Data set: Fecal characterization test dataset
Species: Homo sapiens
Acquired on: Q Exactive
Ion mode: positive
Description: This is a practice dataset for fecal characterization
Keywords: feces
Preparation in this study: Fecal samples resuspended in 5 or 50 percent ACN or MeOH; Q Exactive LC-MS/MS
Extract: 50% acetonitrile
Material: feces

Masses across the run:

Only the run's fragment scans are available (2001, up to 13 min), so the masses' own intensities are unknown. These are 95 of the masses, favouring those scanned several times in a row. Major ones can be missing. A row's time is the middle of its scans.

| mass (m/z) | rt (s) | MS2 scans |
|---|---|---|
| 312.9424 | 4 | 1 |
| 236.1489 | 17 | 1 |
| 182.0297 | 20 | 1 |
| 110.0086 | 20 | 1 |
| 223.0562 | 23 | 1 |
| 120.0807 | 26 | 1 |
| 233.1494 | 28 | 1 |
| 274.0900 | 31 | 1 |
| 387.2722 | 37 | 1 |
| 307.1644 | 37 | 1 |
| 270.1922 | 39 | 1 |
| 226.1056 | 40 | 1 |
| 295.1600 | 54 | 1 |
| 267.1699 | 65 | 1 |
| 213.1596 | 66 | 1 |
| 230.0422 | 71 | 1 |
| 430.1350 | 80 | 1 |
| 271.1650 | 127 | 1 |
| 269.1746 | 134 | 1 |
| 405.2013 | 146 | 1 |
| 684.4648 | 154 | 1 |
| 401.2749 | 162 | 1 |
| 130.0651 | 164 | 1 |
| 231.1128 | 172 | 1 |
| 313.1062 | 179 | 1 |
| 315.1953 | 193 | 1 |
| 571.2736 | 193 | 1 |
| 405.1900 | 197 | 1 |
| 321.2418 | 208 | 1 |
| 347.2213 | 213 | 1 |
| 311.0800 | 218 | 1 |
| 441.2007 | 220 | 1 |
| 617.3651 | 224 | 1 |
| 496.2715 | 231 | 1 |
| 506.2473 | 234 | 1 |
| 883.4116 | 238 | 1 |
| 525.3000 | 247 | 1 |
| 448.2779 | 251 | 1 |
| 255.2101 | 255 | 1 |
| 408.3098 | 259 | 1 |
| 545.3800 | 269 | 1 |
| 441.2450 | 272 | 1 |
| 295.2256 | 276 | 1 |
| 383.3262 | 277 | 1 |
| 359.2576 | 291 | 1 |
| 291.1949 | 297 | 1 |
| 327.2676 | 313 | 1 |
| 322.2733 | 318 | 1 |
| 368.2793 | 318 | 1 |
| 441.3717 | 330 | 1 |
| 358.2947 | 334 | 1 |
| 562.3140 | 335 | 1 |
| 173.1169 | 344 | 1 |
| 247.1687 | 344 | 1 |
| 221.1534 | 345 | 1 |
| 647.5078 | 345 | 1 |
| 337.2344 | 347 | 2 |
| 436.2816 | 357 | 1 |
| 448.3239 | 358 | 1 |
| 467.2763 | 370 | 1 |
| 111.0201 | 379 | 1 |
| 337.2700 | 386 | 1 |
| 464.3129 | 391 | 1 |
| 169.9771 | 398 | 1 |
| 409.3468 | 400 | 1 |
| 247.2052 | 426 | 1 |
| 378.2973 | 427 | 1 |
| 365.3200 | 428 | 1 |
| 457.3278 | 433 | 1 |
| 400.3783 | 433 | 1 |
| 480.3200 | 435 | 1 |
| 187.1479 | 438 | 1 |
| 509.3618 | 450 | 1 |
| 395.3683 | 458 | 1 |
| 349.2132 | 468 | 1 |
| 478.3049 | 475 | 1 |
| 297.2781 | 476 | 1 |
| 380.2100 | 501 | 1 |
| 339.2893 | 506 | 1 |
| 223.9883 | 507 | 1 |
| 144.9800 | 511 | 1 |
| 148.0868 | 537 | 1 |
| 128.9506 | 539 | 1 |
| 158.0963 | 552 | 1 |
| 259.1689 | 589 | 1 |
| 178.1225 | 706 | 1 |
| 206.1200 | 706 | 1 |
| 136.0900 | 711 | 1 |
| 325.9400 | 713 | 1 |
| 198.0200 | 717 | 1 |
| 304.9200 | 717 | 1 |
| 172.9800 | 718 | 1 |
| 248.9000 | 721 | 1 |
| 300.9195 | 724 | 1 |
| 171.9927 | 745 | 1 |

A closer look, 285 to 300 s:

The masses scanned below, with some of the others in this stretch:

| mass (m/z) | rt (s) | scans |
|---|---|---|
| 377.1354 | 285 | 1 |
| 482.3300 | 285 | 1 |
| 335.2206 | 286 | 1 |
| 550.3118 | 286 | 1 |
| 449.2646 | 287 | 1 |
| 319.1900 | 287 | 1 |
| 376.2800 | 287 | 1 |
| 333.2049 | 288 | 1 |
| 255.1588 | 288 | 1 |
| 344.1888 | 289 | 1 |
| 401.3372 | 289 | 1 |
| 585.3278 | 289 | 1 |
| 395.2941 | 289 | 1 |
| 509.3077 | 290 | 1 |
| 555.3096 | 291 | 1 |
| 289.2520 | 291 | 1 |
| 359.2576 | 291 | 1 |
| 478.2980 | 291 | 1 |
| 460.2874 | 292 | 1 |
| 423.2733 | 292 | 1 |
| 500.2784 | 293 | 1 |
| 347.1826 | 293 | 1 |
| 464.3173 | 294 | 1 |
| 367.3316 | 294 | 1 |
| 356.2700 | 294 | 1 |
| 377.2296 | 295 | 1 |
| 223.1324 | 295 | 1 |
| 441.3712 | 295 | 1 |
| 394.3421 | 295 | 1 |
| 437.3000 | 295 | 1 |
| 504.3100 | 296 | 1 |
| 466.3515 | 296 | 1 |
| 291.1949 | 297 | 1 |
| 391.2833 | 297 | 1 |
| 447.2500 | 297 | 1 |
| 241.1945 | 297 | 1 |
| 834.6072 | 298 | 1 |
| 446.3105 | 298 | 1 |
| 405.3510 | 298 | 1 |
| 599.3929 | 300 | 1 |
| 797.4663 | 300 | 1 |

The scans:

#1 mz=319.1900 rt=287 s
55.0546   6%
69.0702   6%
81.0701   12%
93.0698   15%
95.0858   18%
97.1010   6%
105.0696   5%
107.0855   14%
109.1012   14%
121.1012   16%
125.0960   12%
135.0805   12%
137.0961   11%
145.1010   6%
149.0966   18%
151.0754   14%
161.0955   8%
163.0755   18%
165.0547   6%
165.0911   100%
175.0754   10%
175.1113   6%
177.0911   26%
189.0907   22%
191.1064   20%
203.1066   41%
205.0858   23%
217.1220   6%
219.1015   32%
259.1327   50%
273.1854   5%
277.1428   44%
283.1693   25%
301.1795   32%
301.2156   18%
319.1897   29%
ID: The ion is C19H27O4+. Confidence 1.00.

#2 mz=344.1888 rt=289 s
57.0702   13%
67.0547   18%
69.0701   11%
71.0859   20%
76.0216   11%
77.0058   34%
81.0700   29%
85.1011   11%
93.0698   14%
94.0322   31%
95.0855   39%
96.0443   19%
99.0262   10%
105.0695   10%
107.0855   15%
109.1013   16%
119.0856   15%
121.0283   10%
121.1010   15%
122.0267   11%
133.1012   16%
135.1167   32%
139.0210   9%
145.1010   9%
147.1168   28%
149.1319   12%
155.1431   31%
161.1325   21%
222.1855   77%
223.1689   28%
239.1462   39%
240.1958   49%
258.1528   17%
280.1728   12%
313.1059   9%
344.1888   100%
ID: Ion C17H30NO4S+, likely [M+H]+ of C17H29NO4S; structure open. Confidence 0.74.

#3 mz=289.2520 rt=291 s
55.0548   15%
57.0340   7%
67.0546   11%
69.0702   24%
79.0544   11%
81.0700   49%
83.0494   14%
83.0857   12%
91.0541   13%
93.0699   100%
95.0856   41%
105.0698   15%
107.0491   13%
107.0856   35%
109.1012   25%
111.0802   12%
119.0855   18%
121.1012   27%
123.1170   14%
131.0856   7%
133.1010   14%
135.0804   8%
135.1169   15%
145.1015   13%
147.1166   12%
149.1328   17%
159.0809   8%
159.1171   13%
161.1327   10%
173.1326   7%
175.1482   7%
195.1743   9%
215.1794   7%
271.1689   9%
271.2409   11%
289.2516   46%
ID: The ion is C20H33O+. Confidence 1.00. Class: Prenol lipids.

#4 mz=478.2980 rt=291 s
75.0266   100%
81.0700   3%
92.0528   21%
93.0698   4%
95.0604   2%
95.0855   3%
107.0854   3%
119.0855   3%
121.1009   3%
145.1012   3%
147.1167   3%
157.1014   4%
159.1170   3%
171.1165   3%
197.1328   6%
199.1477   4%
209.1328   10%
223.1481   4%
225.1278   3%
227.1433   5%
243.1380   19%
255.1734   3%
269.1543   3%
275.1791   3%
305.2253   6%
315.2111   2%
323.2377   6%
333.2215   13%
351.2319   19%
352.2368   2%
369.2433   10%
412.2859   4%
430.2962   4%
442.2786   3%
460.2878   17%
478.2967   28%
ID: Level 3: related to the [M+H]+ ion of a known compound, CSCCNC1CCC2(C)C(C1)CC(O)C1C2CC(O)C2(C)C(C(C)CCC(=O)O)CCC12, with -H4 (-4.0313 Da). Ion C27H44NO4S+, neutral C27H43NO4S. The formula is firmer than the structure.

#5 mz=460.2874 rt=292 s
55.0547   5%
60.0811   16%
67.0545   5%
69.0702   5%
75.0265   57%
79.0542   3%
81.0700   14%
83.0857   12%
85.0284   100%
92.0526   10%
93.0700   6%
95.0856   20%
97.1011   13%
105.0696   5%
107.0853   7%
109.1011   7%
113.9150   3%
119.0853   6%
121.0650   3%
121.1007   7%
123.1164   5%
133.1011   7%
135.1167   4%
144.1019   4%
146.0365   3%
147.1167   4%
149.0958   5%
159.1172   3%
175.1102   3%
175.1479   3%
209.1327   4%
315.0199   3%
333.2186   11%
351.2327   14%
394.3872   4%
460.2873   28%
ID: Appears at about the same time as scan 4, and the two masses fit one molecule, C27H43NO4S, as [M+H]+ there and [M+H-H2O]+ here. The ion is then C27H42NO3S+.

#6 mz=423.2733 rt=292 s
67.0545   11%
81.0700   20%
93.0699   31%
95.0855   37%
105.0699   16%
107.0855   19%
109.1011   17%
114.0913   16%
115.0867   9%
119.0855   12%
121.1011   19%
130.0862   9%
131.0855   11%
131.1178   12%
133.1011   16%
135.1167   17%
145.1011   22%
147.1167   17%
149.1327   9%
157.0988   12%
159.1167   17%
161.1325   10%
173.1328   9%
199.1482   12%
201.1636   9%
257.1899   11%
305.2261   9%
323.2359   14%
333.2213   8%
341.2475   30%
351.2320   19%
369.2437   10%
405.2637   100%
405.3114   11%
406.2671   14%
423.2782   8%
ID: Ion C24H39O6+, likely [M+H]+ of C24H38O6; structure open. Confidence 0.93.

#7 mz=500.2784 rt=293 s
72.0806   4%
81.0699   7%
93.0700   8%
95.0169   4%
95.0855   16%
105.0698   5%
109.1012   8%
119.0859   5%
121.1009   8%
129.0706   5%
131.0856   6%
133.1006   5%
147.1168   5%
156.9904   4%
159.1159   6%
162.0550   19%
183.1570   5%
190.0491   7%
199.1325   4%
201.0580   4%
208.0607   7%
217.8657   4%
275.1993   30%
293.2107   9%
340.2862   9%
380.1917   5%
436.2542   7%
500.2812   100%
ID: Comes out with scan 4, and together they fit one molecule, C27H43NO4S, as [M+H]+ there and [M+Na]+ here. That would make the ion C27H43NNaO4S+.

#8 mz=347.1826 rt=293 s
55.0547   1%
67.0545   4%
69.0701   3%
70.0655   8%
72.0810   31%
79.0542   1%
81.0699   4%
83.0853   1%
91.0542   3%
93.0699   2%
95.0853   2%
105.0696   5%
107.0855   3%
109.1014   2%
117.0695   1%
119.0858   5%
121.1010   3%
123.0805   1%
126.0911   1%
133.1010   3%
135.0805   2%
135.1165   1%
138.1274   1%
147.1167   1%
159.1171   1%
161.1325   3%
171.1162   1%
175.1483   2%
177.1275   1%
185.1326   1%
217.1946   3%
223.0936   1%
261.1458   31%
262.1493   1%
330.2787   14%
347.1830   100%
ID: Low-mass fragments fit 119.0858 C9H11+, 105.0696 C8H9+, 81.0699 C6H9+, 72.0810 C4H10N+, 70.0655 C4H8N+. Commonly read as 70.0655 (proline immonium), though other structures fit.

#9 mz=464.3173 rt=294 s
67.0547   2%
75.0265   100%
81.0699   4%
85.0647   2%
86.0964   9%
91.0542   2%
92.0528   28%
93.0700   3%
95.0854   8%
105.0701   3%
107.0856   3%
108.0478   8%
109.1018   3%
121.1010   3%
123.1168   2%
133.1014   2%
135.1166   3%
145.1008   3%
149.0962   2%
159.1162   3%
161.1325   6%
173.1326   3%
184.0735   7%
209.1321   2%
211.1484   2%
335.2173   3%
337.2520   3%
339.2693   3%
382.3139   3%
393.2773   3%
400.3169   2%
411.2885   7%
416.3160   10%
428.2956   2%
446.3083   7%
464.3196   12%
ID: The ion is C27H46NO3S+. Confidence 0.96. Class: Steroids and steroid derivatives.

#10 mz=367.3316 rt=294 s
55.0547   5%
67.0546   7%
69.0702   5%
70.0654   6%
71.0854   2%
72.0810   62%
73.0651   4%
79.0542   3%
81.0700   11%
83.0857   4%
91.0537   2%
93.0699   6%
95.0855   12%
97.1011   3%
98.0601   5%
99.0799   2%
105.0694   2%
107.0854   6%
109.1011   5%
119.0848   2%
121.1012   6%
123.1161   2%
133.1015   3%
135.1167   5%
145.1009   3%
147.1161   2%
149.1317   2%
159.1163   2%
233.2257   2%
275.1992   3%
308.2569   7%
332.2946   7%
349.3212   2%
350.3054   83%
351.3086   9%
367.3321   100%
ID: Tentatively the lipid FA 18:2;O amide of putrescine (C22H42N2O2, [M+H]+). Confidence 0.69.

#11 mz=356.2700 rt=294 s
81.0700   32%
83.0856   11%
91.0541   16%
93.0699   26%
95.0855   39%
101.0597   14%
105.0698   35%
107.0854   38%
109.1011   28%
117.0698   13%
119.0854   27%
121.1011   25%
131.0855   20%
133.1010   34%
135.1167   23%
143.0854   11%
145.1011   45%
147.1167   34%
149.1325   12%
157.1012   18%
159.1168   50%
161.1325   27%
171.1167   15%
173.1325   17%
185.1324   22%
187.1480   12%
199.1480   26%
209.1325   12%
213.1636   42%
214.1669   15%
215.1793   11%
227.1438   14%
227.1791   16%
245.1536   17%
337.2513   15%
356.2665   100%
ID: Low-mass fragments fit 159.1168 C12H15+, 145.1011 C11H13+, 107.0854 C8H11+, 105.0698 C8H9+, 95.0855 C7H11+.

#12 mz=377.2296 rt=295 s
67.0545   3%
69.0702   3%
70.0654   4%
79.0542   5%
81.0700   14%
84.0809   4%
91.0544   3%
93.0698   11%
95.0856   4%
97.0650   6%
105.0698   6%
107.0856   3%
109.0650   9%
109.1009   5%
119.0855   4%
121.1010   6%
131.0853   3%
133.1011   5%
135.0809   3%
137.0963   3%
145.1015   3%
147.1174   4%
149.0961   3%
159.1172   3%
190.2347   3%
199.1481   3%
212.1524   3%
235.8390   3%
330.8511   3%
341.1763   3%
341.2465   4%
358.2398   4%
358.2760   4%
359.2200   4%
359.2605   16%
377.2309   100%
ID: Precursor loses H2O to 359.2200. Low-mass fragments fit 109.0650 C7H9O+, 105.0698 C8H9+, 97.0650 C6H9O+, 93.0698 C7H9+, 81.0700 C6H9+.

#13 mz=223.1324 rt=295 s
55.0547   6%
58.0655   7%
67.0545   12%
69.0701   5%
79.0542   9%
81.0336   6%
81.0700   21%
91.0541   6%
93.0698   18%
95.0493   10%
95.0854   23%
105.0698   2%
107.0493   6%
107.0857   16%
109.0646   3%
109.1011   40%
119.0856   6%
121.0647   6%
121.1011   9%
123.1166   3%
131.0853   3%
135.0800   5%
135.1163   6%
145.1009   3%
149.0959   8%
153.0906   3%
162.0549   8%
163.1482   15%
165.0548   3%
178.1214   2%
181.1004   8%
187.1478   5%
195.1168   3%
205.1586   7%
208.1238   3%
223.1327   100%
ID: Ion C13H19O3+, likely [M+H]+ of C13H18O3; structure open. Confidence 0.75.

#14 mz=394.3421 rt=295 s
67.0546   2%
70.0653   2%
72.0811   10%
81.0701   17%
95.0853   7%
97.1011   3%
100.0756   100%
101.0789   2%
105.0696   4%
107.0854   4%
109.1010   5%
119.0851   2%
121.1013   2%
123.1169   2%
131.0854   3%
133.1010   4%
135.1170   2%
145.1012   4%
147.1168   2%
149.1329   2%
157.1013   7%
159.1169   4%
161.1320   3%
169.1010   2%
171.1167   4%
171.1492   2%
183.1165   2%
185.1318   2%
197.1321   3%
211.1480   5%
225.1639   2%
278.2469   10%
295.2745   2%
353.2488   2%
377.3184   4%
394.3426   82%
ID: Ion C23H44N3O2+, likely [M+H]+ of C23H43N3O2; structure open. Confidence 0.89.
Chance of each structure for C23H43N3O2 [M+H]+:
- 0.15 CCCCCC=CCC=CCCCC(=O)NCCCCNCCCNC(C)=O (in silico)
- 0.85 other

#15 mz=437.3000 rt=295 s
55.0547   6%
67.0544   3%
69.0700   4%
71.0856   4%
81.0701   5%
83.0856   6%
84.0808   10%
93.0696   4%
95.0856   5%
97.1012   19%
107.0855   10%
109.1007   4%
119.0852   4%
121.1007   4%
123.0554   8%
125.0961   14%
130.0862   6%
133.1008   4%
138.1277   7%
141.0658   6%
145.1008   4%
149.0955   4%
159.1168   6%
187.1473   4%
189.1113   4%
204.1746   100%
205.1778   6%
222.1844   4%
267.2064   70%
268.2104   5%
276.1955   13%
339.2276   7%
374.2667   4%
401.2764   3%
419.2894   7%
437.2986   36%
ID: Ion formula probably C24H41N2O5+. Confidence 0.64.

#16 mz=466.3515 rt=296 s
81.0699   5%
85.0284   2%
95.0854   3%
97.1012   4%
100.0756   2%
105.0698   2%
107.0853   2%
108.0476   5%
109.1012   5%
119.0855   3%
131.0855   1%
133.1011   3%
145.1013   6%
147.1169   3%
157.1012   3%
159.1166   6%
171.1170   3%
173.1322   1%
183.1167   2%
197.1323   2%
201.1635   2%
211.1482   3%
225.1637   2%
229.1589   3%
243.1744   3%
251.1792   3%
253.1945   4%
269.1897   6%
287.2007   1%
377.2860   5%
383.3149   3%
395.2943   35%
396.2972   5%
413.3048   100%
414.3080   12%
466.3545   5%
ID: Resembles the [M+NH4]+ spectrum of trihydroxycholestanoic acid (CC(CCCC(C)C1CCC2C3C(O)CC4CC(O)CCC4(C)C3CC(O)C12C)C(=O)O, m/z 468.3684); the precursor differs by -H2. So [M+NH4]+ of C27H44O5. Likely change: two fewer hydrogens (one more ring or double bond). The scaffold is a hypothesis.

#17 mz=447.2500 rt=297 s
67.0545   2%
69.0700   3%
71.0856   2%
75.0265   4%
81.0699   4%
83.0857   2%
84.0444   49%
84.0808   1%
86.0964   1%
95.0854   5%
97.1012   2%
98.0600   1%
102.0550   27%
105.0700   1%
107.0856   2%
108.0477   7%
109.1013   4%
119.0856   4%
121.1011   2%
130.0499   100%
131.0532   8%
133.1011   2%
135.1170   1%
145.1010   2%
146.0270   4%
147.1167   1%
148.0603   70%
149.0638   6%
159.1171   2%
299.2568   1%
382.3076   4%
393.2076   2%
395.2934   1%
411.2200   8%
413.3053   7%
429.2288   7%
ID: Ion formula probably C24H40KO5+. This ion alone may not settle the call. Much of the strong signal is not assigned to this ion.

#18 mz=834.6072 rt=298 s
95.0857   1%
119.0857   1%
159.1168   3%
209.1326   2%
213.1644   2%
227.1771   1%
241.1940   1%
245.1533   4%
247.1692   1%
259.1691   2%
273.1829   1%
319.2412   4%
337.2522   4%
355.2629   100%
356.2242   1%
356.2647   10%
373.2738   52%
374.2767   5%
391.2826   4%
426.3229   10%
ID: The ion is C48H84NO10+. Confidence 0.95.

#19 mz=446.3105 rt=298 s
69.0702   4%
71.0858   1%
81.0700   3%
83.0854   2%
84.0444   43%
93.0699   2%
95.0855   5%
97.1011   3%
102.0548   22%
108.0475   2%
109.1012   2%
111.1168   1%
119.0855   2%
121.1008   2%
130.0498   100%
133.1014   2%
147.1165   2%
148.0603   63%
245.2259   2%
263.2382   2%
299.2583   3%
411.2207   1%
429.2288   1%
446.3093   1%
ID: Ion C23H44NO7+, likely [M+H]+ of C23H43NO7; structure open. Confidence 1.00. Class: Carboxylic acids and derivatives.
Chance of each structure for C23H43NO7 [M+H]+:
- 0.06 CCCCCCCCC(O)C(O)CCCCCCCC(=O)NC(CCC(=O)O)C(=O)O (in silico)
- 0.05 O=C(O)CCC(NC(=O)CC(O)CCCCCCCCCCCCCCCO)C(=O)O (in silico)
- 0.05 CCCCCC(OC(=O)CCC(N)C(=O)O)C(O)CCCCCCCCCCC(=O)O
- 0.84 other

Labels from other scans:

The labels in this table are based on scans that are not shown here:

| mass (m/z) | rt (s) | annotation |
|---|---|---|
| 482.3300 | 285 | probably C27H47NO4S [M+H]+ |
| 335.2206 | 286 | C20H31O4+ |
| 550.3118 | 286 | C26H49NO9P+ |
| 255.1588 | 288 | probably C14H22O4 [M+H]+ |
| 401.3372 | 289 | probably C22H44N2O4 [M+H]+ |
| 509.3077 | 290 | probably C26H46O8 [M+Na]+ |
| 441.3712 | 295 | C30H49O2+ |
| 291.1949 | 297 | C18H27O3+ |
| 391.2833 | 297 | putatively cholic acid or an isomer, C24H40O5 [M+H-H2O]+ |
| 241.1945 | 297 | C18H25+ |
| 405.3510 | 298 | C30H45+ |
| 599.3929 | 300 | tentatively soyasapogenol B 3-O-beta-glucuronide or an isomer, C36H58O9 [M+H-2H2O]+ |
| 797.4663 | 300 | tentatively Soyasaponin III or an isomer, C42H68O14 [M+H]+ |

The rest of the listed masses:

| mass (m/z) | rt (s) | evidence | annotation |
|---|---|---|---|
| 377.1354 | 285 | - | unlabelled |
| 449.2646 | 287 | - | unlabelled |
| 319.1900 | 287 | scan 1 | C19H27O4+ |
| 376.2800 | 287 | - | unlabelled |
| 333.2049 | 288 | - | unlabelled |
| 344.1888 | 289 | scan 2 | probably C17H29NO4S [M+H]+ |
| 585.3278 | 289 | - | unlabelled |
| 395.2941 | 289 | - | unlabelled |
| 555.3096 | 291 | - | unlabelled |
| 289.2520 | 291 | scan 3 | C20H33O+ |
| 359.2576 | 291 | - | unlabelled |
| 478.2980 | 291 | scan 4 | probably C27H43NO4S [M+H]+ |
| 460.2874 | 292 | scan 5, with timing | probably [M+H-H2O]+ of the molecule that gives 478.2980 (C27H43NO4S) |
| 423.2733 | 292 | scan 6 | probably C24H38O6 [M+H]+ |
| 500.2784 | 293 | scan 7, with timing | probably [M+Na]+ of the molecule that gives 478.2980 (C27H43NO4S) |
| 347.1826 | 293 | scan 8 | unlabelled |
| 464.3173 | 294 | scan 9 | C27H46NO3S+ |
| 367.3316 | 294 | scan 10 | tentatively FA 18:2;O amide of putrescine, C22H42N2O2 [M+H]+ |
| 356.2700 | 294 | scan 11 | unlabelled |
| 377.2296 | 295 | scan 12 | unlabelled |
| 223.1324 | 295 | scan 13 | probably C13H18O3 [M+H]+ |
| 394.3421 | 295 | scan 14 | probably C23H43N3O2 [M+H]+ |
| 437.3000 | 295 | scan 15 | tentatively C24H41N2O5+ |
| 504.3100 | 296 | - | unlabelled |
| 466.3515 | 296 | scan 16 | probably C27H44O5 [M+NH4]+ |
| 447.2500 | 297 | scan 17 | tentatively C24H40KO5+ (the spectrum may be mixed) |
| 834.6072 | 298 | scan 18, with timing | probably [2M+NH4]+ of the molecule that gives 391.2833 (putatively cholic acid or an isomer) |
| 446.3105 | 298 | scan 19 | probably C23H43NO7 [M+H]+ |

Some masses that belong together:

- At 291 s, 3 masses probably come from one molecule, C27H43NO4S: 478.2980 [M+H]+, 500.2784 [M+Na]+ and 460.2874 [M+H-H2O]+.
- At 297 s, 2 masses probably come from one molecule, putatively cholic acid or an isomer (C24H40O5): 391.2833 [M+H-H2O]+ and 834.6072 [2M+NH4]+.